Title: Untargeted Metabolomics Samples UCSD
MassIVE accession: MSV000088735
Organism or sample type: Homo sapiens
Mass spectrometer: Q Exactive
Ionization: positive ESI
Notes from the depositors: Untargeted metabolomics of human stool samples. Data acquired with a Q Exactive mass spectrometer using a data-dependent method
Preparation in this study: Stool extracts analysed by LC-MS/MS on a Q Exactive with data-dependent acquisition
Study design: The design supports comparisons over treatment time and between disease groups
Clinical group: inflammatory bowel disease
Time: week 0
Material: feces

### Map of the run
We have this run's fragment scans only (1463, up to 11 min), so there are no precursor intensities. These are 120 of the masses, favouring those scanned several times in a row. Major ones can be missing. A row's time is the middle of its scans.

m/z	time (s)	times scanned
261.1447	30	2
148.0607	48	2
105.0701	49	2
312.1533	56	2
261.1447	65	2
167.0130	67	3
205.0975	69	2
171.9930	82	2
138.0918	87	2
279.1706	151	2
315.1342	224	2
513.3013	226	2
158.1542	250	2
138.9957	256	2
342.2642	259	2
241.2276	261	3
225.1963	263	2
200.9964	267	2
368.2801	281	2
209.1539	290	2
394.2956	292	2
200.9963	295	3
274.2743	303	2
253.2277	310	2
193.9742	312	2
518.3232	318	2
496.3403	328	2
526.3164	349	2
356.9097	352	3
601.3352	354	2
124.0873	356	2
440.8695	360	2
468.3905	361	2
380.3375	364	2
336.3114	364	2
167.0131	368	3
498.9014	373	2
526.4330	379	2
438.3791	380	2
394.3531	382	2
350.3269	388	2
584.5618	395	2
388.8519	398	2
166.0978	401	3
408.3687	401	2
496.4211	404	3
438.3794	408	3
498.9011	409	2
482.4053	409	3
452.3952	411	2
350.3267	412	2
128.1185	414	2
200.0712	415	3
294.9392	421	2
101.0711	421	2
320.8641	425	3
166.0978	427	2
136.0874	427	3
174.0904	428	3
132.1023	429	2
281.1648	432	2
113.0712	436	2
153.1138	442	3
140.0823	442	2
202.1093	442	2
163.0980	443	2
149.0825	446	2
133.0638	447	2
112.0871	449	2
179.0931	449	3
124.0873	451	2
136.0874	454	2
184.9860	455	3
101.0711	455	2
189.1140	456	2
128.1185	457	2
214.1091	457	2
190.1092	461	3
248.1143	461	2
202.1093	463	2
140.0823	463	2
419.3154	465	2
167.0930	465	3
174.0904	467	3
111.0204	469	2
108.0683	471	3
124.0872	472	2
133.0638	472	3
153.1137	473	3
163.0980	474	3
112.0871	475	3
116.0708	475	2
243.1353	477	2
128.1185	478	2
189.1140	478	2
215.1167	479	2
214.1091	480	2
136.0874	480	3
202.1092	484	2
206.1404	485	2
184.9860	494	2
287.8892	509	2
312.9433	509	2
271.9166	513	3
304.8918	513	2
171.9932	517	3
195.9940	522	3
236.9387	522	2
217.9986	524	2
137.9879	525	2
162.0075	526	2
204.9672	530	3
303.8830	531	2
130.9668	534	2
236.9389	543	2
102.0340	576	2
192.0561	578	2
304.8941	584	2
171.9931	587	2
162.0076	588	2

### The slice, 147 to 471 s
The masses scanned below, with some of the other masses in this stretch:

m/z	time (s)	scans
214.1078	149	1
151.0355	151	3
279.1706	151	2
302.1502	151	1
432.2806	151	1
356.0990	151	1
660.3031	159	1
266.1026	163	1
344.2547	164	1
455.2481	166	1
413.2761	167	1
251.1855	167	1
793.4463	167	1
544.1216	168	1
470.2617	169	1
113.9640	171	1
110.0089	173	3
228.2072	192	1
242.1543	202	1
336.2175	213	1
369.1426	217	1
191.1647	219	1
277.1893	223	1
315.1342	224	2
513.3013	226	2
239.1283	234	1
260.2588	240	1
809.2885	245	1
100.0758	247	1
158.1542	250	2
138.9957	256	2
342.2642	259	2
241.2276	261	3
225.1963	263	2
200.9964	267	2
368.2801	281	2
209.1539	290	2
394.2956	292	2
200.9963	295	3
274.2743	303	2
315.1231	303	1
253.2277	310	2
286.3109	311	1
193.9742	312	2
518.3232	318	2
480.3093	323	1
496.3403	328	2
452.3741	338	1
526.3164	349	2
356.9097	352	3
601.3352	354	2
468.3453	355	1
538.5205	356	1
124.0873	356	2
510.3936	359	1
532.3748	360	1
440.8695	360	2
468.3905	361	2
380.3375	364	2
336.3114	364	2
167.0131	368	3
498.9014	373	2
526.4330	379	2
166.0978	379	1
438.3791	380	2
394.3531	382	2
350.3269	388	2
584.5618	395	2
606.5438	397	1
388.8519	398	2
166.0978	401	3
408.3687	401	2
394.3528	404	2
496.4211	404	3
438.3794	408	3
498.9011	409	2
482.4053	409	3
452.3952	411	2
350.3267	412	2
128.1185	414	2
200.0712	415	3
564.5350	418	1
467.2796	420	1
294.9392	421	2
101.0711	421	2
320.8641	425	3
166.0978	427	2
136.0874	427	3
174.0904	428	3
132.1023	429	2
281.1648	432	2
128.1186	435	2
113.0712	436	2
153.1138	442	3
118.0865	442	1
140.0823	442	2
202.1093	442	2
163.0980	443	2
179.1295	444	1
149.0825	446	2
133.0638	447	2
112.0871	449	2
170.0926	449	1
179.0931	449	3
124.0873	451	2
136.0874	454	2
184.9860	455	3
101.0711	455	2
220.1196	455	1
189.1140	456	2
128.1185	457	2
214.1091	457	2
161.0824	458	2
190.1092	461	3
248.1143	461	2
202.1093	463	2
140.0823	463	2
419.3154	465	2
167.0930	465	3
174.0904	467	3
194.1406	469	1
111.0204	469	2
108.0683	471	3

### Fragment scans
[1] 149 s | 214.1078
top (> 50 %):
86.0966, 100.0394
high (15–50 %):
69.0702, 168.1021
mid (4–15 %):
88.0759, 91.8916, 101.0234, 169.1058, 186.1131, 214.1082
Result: [M+H-H2O]+ of C10H17NO5; probably 2-(3-carboxypropanoylamino)-3-methylpentanoic acid, CCC(C)C(NC(=O)CCC(=O)O)C(=O)O or a near isomer. Likely class: Carboxylic acids and derivatives.
Peak formulas, by exact mass:
- 69.0702 C5H9+
- 86.0966 C5H12N+
- 88.0759 C4H10NO+
- 100.0394 C4H6NO2+
- 101.0234 C4H5O3+
- 168.1021 C9H14NO2+
- 186.1131 C9H16NO3+
- 214.1082 C10H16NO4+ (precursor)

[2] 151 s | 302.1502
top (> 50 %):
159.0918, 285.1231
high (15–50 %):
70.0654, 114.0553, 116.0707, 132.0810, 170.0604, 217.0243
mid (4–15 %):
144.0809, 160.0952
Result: [M+H]+ of C16H19N3O3; probably trp-pro, NC(Cc1c[nH]c2ccccc12)C(=O)N1CCCC1C(=O)O or a near isomer. Likely class: Carboxylic acids and derivatives.
Peak formulas, by exact mass:
- 70.0654 C4H8N+
- 114.0553 C5H8NO2+
- 116.0707 C5H10NO2+
- 132.0810 C9H10N+
- 144.0809 C10H10N+
- 159.0918 C10H11N2+
- 170.0604 C11H8NO+
- 285.1231 C16H17N2O3+

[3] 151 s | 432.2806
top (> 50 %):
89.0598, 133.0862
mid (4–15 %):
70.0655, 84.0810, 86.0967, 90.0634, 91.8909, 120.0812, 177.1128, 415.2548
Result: [M+NH4]+ of C18H38O10, probably Nonaethylene glycol, OCCOCCOCCOCCOCCOCCOCCOCCOCCO. Likely class: Organooxygen compounds.
Peak formulas, by exact mass:
- 89.0598 C4H9O2+ from *CCOCCO
- 133.0862 C6H13O3+ from *CCOCCOCCO
- 177.1128 C8H17O4+ from *CCOCCOCCOCCO
- 415.2548 C18H39O10+
Possible structures for C18H38O10 [M+NH4]+ (probability):
- Nonaethylene glycol, OCCOCCOCCOCCOCCOCCOCCOCCOCCO: 0.81
- something else: 0.19

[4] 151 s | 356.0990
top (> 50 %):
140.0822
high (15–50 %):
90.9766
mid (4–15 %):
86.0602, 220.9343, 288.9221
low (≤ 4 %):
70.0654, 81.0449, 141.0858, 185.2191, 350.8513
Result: Fragments with one fitting formula: 140.0822 C6H10N3O+, 86.0602 C4H8NO+.

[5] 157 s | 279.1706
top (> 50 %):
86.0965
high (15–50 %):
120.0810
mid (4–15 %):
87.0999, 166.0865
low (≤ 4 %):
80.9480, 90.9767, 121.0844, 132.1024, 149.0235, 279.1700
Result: [M+H]+ of C15H22N2O3; a weak lead is H-Leu-Phe-OH, CC(C)CC(N)C(=O)NC(Cc1ccccc1)C(=O)O or something close to it. Likely class: Carboxylic acids and derivatives.
Peak formulas, by exact mass:
- 86.0965 C5H12N+
- 120.0810 C8H10N+
- 166.0865 C9H12NO2+
- 279.1700 C15H23N2O3+ (precursor)

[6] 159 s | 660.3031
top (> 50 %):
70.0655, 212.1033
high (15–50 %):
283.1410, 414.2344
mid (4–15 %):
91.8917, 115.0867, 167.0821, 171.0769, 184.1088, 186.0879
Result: Fragments with one fitting formula: 171.0769 C7H11N2O3+, 167.0821 C8H11N2O2+, 115.0867 C5H11N2O+, 70.0655 C4H8N+.

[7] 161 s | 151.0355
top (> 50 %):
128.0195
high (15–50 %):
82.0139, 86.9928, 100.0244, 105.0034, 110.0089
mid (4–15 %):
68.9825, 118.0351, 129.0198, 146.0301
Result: Reads as magnesium adduct ion (MgC5H7N2O2+).

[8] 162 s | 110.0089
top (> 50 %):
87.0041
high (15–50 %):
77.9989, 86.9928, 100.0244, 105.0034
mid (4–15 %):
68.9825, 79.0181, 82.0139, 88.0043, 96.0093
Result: Reads as magnesium adduct ion (MgC3H4NO2+).

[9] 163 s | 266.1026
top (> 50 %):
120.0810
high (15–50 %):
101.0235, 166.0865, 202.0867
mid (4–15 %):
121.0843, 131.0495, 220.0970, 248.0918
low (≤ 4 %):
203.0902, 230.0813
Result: [M+H]+ of C13H15NO5, probably N-succinyl-phenylalanine, O=C(O)CCC(=O)NC(Cc1ccccc1)C(=O)O. Likely class: Carboxylic acids and derivatives.
Peak formulas, by exact mass:
- 101.0235 C4H5O3+ from *C(=O)CCC(=O)O
- 120.0810 C8H10N+ phenylalanine immonium
- 131.0495 C9H7O+
- 166.0865 C9H12NO2+ from *NC(Cc1ccccc1)C(=O)O
- 202.0867 C12H12NO2+
- 220.0970 C12H14NO3+
- 248.0918 C13H14NO4+
Possible structures for C13H15NO5 [M+H]+ (probability):
- N-succinyl-phenylalanine, O=C(O)CCC(=O)NC(Cc1ccccc1)C(=O)O: 0.74
- something else: 0.26

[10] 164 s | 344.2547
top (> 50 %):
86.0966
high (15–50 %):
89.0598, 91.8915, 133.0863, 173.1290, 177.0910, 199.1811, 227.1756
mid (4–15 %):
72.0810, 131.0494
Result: Best ion formula, uncertain: C17H34N3O4+.
Peak formulas, by exact mass:
- 72.0810 C4H10N+
- 86.0966 C5H12N+
- 131.0494 C9H7O+
- 173.1290 C8H17N2O2+
- 177.0910 C11H13O2+
- 199.1811 C11H23N2O+
- 227.1756 C12H23N2O2+
Possible structures for C17H33N3O4 [M+H]+ (probability):
- Leu-Leu-Val, CC(C)CC(N)C(=O)NC(CC(C)C)C(=O)NC(C(=O)O)C(C)C: 0.07
- Ile-Ile-Val, CCC(C)C(N)C(=O)NC(C(=O)NC(C(=O)O)C(C)C)C(C)CC: 0.06
- something else: 0.87

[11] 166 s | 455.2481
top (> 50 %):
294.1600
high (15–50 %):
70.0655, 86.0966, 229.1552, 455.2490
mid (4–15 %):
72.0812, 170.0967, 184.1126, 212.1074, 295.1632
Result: Ion C19H36N4NaO7+, likely [M+Na]+ of C19H36N4O7; structure open. This ion alone may not settle the call.
Peak formulas, by exact mass:
- 70.0655 C4H8N+
- 72.0812 C4H10N+
- 86.0966 C5H12N+
- 170.0967 C12H12N+
- 184.1126 C13H14N+
- 212.1074 C14H14NO+
- 229.1552 C11H21N2O3+
- 455.2490 C19H36N4NaO7+ (precursor)

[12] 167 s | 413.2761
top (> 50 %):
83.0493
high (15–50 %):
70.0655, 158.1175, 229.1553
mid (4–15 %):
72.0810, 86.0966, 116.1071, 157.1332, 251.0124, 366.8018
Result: Best ion formula, uncertain: C20H37N4O5+.
Peak formulas, by exact mass:
- 70.0655 C4H8N+
- 72.0810 C4H10N+
- 83.0493 C5H7O+
- 86.0966 C5H12N+
- 116.1071 C6H14NO+
- 157.1332 C8H17N2O+
- 158.1175 C8H16NO2+
- 229.1553 C11H21N2O3+

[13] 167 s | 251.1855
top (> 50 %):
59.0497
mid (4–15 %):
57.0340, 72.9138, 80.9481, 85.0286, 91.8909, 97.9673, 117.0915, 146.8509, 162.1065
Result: Ion C12H27O5+, likely [M+H]+ of C12H26O5; structure open. Likely class: Organooxygen compounds.
Peak formulas, by exact mass:
- 57.0340 C3H5O+
- 59.0497 C3H7O+
- 85.0286 C4H5O2+
- 117.0915 C6H13O2+
Possible structures for C12H26O5 [M+H]+ (probability):
- Tetrapropylene glycol, CC(O)COC(C)COC(C)COC(C)CO: 0.52
- CC(O)COC(C)COCC(C)OCC(C)O: 0.05
- 1-[2-[2-(2-hydroxypropoxy)propoxy]propoxy]propan-2-ol, CC(O)COCC(C)OCC(C)OCC(C)O: 0.05
- CC(O)COCC(C)OC(C)COCC(C)O: 0.05
- something else: 0.33

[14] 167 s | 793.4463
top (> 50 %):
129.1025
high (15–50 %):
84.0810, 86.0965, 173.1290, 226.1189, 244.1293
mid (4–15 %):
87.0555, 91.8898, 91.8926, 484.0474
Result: Ion C37H61N8O11+, likely [M+H]+ of C37H60N8O11; structure open.
Peak formulas, by exact mass:
- 84.0810 C5H10N+
- 86.0965 C5H12N+
- 87.0555 C3H7N2O+
- 129.1025 C6H13N2O+
- 173.1290 C8H17N2O2+
- 226.1189 C10H16N3O3+
- 244.1293 C10H18N3O4+

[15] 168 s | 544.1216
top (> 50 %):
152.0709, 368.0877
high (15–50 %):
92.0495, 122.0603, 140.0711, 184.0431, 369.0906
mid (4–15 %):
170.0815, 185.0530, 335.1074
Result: Ranked ion formulas (unconfirmed): C25H26N3O7S2+, score 0.20. Fragments with one fitting formula: 152.0709 C8H10NO2+, 140.0711 C7H10NO2+, 122.0603 C7H8NO+, 92.0495 C6H6N+.

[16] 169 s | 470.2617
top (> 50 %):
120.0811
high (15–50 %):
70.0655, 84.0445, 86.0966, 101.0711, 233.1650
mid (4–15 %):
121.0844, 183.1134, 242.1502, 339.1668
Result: Ion C21H36N5O7+, likely [M+H]+ of C21H35N5O7; structure open. Likely class: Polypeptides. A better scan would help confirm this.
Peak formulas, by exact mass:
- 70.0655 C4H8N+
- 84.0445 C4H6NO+
- 86.0966 C5H12N+
- 101.0711 C4H9N2O+
- 120.0811 C8H10N+
- 183.1134 C9H15N2O2+
- 233.1650 C14H21N2O+
- 242.1502 C11H20N3O3+
- 339.1668 C15H23N4O5+

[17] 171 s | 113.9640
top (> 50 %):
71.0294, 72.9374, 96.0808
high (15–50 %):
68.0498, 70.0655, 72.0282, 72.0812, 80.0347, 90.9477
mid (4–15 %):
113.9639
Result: Reads as iron adduct ion (FeC2H4NO+). A better scan would help confirm this.

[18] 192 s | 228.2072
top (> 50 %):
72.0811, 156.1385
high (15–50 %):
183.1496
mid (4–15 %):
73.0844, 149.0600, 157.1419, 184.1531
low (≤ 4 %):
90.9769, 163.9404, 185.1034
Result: Ion formula C12H26N3O+; adduct and structure open.
Peak formulas, by exact mass:
- 72.0811 C4H10N+
- 156.1385 C9H18NO+
- 183.1496 C10H19N2O+

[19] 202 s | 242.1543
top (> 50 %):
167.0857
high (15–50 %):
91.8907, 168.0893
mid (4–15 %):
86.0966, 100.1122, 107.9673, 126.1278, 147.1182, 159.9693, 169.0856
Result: Ion formula C16H20NO+; adduct and structure open. A better scan would help confirm this.
Peak formulas, by exact mass:
- 86.0966 C5H12N+
- 100.1122 C6H14N+
- 126.1278 C8H16N+
- 167.0857 C13H11+

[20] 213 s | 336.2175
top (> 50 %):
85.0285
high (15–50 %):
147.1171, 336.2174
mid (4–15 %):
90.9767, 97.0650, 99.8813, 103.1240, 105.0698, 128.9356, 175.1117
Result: Ion formula C19H30NO4+; adduct and structure open. Likely class: Fatty Acyls.
Peak formulas, by exact mass:
- 85.0285 C4H5O2+
- 97.0650 C6H9O+
- 105.0698 C8H9+
- 147.1171 C11H15+
- 175.1117 C12H15O+
- 336.2174 C19H30NO4+ (precursor)

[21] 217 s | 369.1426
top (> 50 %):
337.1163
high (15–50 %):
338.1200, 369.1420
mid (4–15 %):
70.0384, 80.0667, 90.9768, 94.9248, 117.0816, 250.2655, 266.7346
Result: Ion C18H22N2NaO5+, likely [M+Na]+ of C18H22N2O5; structure open. This ion alone may not settle the call.
Peak formulas, by exact mass:
- 337.1163 C17H18N2NaO4+
- 369.1420 C18H22N2NaO5+ (precursor)

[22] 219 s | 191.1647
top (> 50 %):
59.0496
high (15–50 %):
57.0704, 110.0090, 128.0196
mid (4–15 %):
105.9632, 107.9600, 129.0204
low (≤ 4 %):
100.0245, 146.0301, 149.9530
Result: Ion C10H23O3+, likely [M+H]+ of C10H22O3; structure open. Likely class: Organooxygen compounds.
Peak formulas, by exact mass:
- 57.0704 C4H9+
- 59.0496 C3H7O+
Possible structures for C10H22O3 [M+H]+ (probability):
- 1-(1-butoxypropan-2-yloxy)propan-2-ol, CCCCOCC(C)OCC(C)O: 0.27
- 2-(2-butoxypropoxy)propan-1-ol, CCCCOC(C)COC(C)CO: 0.05
- 3-(3-butoxypropoxy)propan-1-ol, CCCCOCCCOCCCO (in silico): 0.03
- 1-(2-butoxypropoxy)propan-2-ol, CCCCOC(C)COCC(C)O: 0.03
- something else: 0.62

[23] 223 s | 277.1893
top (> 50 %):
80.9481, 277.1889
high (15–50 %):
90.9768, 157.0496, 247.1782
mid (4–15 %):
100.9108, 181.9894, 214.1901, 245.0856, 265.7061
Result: Best ion formula, uncertain: C14H26N2NaO2+. This ion alone may not settle the call. Much of the strong signal is not assigned to this ion.

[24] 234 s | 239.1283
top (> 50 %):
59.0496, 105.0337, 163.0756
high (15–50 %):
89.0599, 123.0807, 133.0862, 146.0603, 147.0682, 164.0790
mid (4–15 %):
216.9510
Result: Ion C13H19O4+, likely [M+H]+ of C13H18O4; structure open. Likely class: Benzene and substituted derivatives.
Peak formulas, by exact mass:
- 59.0496 C3H7O+
- 89.0599 C4H9O2+
- 105.0337 C7H5O+
- 123.0807 C8H11O+
- 133.0862 C6H13O3+
- 163.0756 C10H11O2+

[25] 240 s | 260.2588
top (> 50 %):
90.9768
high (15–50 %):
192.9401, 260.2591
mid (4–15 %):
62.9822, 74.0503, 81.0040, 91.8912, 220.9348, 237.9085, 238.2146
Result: Best ion formula, uncertain: C15H34NO2+. Much of the strong signal is not assigned to this ion.

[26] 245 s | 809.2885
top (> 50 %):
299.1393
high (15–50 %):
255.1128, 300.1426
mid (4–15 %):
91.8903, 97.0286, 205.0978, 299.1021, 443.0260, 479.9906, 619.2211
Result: Fragments with one fitting formula: 97.0286 C5H5O2+.

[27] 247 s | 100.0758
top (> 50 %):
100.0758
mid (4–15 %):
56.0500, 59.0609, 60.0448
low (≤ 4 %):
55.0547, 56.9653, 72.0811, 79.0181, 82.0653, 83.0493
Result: Ion formula C5H10NO+; adduct and structure open.
Peak formulas, by exact mass:
- 55.0547 C4H7+
- 56.0500 C3H6N+
- 60.0448 C2H6NO+
- 72.0811 C4H10N+
- 82.0653 C5H8N+
- 83.0493 C5H7O+
- 100.0758 C5H10NO+ (precursor)
Possible structures for C5H11NO2 [M+H-H2O]+ (probability):
- 5-aminopentanoate, NCCCCC(=O)O: 0.06
- Norvaline, CCCC(N)C(=O)O: 0.04
- something else: 0.90

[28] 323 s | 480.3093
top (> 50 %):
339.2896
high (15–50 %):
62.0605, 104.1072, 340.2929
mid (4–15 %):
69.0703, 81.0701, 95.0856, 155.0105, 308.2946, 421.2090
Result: Ion formula C23H47NO7P+; adduct and structure open. Likely class: Glycerophospholipids.
Peak formulas, by exact mass:
- 62.0605 C2H8NO+
- 69.0703 C5H9+
- 81.0701 C6H9+
- 95.0856 C7H11+
- 104.1072 C5H14NO+
- 155.0105 C3H8O5P+
- 308.2946 C20H38NO+
- 339.2896 C21H39O3+

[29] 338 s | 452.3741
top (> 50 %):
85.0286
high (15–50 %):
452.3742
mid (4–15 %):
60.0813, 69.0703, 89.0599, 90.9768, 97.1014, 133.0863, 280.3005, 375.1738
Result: Ion formula C27H50NO4+; adduct and structure open. Likely class: Fatty Acyls.
Peak formulas, by exact mass:
- 60.0813 C3H10N+
- 69.0703 C5H9+
- 85.0286 C4H5O2+
- 97.1014 C7H13+
- 280.3005 C19H38N+
- 452.3742 C27H50NO4+ (precursor)

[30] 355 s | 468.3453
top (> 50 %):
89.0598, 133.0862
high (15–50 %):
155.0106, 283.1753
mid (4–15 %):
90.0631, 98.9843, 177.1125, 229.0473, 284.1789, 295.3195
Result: Ion formula C23H51NO6P+; adduct and structure open. Likely class: Glycerophospholipids.
Peak formulas, by exact mass:
- 98.9843 H4O4P+
- 155.0106 C3H8O5P+

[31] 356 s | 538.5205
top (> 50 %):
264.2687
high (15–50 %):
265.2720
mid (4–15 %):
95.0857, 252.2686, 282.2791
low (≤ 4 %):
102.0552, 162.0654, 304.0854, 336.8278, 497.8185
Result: Lipid: Cer 18:1;O2/16:0 (C34H67NO3, [M+H]+).
Peak formulas, by exact mass:
- 95.0857 C7H11+
- 252.2686 C17H34N+
- 264.2687 C18H34N+
- 282.2791 C18H36NO+

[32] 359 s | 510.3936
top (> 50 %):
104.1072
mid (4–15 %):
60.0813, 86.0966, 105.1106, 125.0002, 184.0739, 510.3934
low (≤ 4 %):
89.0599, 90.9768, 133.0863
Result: Ion C26H57NO6P+, likely [M+H]+ of C26H56NO6P; structure open. Likely class: Glycerophospholipids.
Peak formulas, by exact mass:
- 60.0813 C3H10N+
- 86.0966 C5H12N+
- 104.1072 C5H14NO+
- 125.0002 C2H6O4P+
- 184.0739 C5H15NO4P+
- 510.3934 C26H57NO6P+ (precursor)

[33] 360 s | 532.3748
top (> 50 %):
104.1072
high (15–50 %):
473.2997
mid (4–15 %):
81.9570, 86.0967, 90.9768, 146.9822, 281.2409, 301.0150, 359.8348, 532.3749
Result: Elutes with scan 32, and the two masses fit one molecule, C26H56NO6P, as [M+H]+ there and [M+Na]+ here. Likely the lipid LPC O-18:0 (C26H56NO6P, [M+Na]+). A better scan would help confirm this.
Peak formulas, by exact mass:
- 86.0967 C5H12N+
- 104.1072 C5H14NO+
- 146.9822 C2H5NaO4P+
- 473.2997 C23H47NaO6P+
- 532.3749 C26H56NNaO6P+ (precursor)

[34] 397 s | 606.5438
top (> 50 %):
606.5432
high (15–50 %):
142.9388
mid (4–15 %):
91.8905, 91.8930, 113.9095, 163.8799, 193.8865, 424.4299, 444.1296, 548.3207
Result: Ion formula C36H73NNaO4+; adduct and structure open. This ion alone may not settle the call.

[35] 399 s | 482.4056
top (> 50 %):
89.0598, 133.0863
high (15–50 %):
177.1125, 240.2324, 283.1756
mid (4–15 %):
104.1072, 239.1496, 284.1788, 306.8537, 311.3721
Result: Ion formula C25H56NO7+; adduct and structure open. Likely class: Organooxygen compounds.
Peak formulas, by exact mass:
- 239.1496 C10H23O6+
- 240.2324 C15H30NO+
- 283.1756 C12H27O7+

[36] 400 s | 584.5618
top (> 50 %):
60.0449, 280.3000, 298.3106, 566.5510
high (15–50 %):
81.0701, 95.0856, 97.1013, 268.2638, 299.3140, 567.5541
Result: Ion C36H74NO4+, likely [M+H]+ of C36H73NO4; structure open. Likely class: Sphingolipids.
Peak formulas, by exact mass:
- 60.0449 C2H6NO+
- 81.0701 C6H9+
- 95.0856 C7H11+
- 97.1013 C7H13+
- 268.2638 C17H34NO+
- 280.3000 C19H38N+
- 298.3106 C19H40NO+
- 566.5510 C36H72NO3+

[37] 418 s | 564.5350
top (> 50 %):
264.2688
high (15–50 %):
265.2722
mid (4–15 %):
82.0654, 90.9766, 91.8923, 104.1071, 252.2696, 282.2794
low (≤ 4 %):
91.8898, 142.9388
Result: The fragments point to ceramide: Cer 18:1;O2/18:1, C36H69NO3, [M+H]+. Double-bond positions are not determined.
Peak formulas, by exact mass:
- 82.0654 C5H8N+
- 252.2696 C17H34N+
- 264.2688 C18H34N+
- 282.2794 C18H36NO+

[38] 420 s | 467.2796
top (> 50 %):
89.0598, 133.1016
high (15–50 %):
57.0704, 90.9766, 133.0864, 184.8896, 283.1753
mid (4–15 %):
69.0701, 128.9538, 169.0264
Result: Ion formula C29H39O5+; adduct and structure open.
Peak formulas, by exact mass:
- 57.0704 C4H9+
- 69.0701 C5H9+
- 133.1016 C10H13+

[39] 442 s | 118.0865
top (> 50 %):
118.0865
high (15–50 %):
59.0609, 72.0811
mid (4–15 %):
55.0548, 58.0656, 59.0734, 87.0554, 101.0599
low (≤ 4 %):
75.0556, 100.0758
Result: Ion formula C5H12NO2+; adduct and structure open.
Peak formulas, by exact mass:
- 55.0548 C4H7+
- 58.0656 C3H8N+
- 72.0811 C4H10N+
- 100.0758 C5H10NO+
- 101.0599 C5H9O2+
- 118.0865 C5H12NO2+ (precursor)

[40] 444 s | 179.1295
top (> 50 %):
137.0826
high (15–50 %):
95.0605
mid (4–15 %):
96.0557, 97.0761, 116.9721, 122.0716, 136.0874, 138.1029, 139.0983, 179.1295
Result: Ion formula C9H15N4+; adduct and structure open.
Peak formulas, by exact mass:
- 95.0605 C5H7N2+
- 96.0557 C4H6N3+
- 97.0761 C5H9N2+
- 122.0716 C6H8N3+
- 136.0874 C7H10N3+
- 137.0826 C6H9N4+
- 138.1029 C7H12N3+
- 139.0983 C6H11N4+
- 179.1295 C9H15N4+ (precursor)

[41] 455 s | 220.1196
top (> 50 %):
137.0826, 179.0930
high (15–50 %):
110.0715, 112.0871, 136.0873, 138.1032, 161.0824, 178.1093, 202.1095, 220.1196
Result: Best ion formula, uncertain: C10H14N5O+.
Peak formulas, by exact mass:
- 110.0715 C5H8N3+
- 112.0871 C5H10N3+
- 136.0873 C7H10N3+
- 137.0826 C6H9N4+
- 138.1032 C7H12N3+
- 161.0824 C8H9N4+
- 178.1093 C8H12N5+
- 179.0930 C8H11N4O+
- 202.1095 C10H12N5+
- 220.1196 C10H14N5O+ (precursor)

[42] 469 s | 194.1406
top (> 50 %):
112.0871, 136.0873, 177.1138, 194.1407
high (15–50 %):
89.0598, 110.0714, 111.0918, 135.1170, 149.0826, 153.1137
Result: Ion formula C9H16N5+; adduct and structure open.
Peak formulas, by exact mass:
- 110.0714 C5H8N3+
- 111.0918 C6H11N2+
- 112.0871 C5H10N3+
- 136.0873 C7H10N3+
- 149.0826 C7H9N4+
- 153.1137 C7H13N4+
- 194.1407 C9H16N5+ (precursor)

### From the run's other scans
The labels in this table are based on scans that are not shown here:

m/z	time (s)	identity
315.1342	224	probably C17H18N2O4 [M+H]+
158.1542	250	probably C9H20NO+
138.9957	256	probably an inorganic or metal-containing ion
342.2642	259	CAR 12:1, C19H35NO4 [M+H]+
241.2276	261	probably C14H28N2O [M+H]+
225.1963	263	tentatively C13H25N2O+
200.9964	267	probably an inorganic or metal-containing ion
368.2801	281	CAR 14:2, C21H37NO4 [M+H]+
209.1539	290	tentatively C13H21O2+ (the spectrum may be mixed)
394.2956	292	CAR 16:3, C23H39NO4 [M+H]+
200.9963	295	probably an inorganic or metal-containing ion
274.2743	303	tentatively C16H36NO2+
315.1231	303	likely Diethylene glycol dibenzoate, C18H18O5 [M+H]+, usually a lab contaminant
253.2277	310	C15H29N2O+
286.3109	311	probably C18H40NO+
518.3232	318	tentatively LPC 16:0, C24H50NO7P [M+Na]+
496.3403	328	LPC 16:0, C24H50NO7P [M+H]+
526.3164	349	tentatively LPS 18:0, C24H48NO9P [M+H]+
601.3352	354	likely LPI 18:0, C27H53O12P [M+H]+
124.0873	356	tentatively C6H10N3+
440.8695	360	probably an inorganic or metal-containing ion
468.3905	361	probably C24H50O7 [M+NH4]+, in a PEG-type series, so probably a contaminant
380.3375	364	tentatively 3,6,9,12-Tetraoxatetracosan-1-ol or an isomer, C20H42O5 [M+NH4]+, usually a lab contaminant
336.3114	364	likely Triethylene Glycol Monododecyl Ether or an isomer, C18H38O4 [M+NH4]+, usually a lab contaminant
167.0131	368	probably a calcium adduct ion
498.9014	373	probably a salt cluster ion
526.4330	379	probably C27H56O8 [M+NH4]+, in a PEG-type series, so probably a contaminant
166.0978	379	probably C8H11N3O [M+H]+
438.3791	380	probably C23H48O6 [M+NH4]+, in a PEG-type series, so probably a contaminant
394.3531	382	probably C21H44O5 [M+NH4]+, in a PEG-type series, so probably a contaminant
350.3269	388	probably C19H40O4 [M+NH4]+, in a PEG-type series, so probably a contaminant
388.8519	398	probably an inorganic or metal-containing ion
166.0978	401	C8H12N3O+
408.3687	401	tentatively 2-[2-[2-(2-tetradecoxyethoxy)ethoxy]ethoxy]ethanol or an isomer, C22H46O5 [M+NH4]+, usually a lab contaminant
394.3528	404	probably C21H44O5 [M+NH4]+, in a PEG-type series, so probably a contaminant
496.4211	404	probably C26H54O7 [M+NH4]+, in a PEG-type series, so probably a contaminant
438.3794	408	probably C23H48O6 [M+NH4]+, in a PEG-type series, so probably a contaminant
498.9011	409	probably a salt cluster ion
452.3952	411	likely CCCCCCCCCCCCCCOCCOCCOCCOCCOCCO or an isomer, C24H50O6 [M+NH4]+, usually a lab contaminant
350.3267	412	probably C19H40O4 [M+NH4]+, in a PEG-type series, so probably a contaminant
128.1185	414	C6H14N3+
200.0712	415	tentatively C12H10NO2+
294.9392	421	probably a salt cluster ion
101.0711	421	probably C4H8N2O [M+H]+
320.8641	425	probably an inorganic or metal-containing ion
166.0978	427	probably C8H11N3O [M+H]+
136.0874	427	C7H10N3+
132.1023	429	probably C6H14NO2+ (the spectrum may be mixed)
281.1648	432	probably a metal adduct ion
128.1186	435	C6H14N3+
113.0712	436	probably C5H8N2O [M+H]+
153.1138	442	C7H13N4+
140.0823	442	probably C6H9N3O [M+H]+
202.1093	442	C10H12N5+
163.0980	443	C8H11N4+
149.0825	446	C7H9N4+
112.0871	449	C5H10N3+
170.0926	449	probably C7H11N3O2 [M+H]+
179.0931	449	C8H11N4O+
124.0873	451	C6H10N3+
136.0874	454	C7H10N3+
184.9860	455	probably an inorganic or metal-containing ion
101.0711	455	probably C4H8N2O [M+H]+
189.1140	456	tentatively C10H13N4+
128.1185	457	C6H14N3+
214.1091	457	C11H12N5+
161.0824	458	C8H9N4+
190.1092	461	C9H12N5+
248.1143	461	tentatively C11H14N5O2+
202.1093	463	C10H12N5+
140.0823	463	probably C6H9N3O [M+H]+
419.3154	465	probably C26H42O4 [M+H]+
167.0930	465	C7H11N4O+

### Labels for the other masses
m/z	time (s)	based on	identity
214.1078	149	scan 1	likely 2-(3-carboxypropanoylamino)-3-methylpentanoic acid or an isomer, C10H17NO5 [M+H-H2O]+
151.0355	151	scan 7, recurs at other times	probably a magnesium adduct ion (perhaps background, or a peak's tail)
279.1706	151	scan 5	tentatively H-Leu-Phe-OH or an isomer, C15H22N2O3 [M+H]+
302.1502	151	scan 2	likely trp-pro or an isomer, C16H19N3O3 [M+H]+
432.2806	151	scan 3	likely Nonaethylene glycol, C18H38O10 [M+NH4]+, usually a lab contaminant
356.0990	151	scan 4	unknown
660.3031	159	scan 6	unknown
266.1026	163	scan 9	likely N-succinyl-phenylalanine, C13H15NO5 [M+H]+
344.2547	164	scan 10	tentatively C17H34N3O4+
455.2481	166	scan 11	probably C19H36N4O7 [M+Na]+
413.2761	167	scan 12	tentatively C20H37N4O5+
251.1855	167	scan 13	probably C12H26O5 [M+H]+
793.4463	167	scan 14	probably C37H60N8O11 [M+H]+
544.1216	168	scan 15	unknown
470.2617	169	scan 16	probably C21H35N5O7 [M+H]+
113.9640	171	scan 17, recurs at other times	probably an iron adduct ion (perhaps background, or a peak's tail)
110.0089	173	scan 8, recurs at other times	probably a magnesium adduct ion (perhaps background, or a peak's tail)
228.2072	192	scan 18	C12H26N3O+
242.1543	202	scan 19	probably C16H20NO+
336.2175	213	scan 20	C19H30NO4+
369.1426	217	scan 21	probably C18H22N2O5 [M+Na]+
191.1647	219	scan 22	probably C10H22O3 [M+H]+
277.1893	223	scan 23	tentatively C14H26N2NaO2+ (the spectrum may be mixed)
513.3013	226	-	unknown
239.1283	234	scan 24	probably C13H18O4 [M+H]+
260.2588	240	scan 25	tentatively C15H34NO2+ (the spectrum may be mixed)
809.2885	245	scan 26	unknown
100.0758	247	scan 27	C5H10NO+
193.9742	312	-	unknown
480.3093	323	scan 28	C23H47NO7P+
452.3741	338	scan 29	C27H50NO4+
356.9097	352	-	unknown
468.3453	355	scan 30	C23H51NO6P+
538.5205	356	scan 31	Cer 18:1;O2/16:0, C34H67NO3 [M+H]+
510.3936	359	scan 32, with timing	probably [M+H]+ of the molecule that gives 532.3748 (likely LPC O-18:0)
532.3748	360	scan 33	likely LPC O-18:0, C26H56NO6P [M+Na]+
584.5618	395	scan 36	probably C36H73NO4 [M+H]+
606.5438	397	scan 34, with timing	probably [M+Na]+ of the molecule that gives 584.5618 (C36H73NO4)
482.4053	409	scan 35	C25H56NO7+, in a PEG-type series, so probably a contaminant
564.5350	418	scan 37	Cer 18:1;O2/18:1, C36H69NO3 [M+H]+
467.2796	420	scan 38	C29H39O5+
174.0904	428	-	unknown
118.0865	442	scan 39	C5H12NO2+
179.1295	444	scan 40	C9H15N4+
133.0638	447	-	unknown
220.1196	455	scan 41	tentatively C10H14N5O+
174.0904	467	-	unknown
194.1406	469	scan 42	C9H16N5+
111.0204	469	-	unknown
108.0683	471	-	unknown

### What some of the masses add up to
- At 360 s, 2 masses probably come from one molecule, likely LPC O-18:0 (C26H56NO6P): 532.3748 [M+Na]+ and 510.3936 [M+H]+.
- At 395 s, 2 masses probably come from one molecule, C36H73NO4: 584.5618 [M+H]+ and 606.5438 [M+Na]+.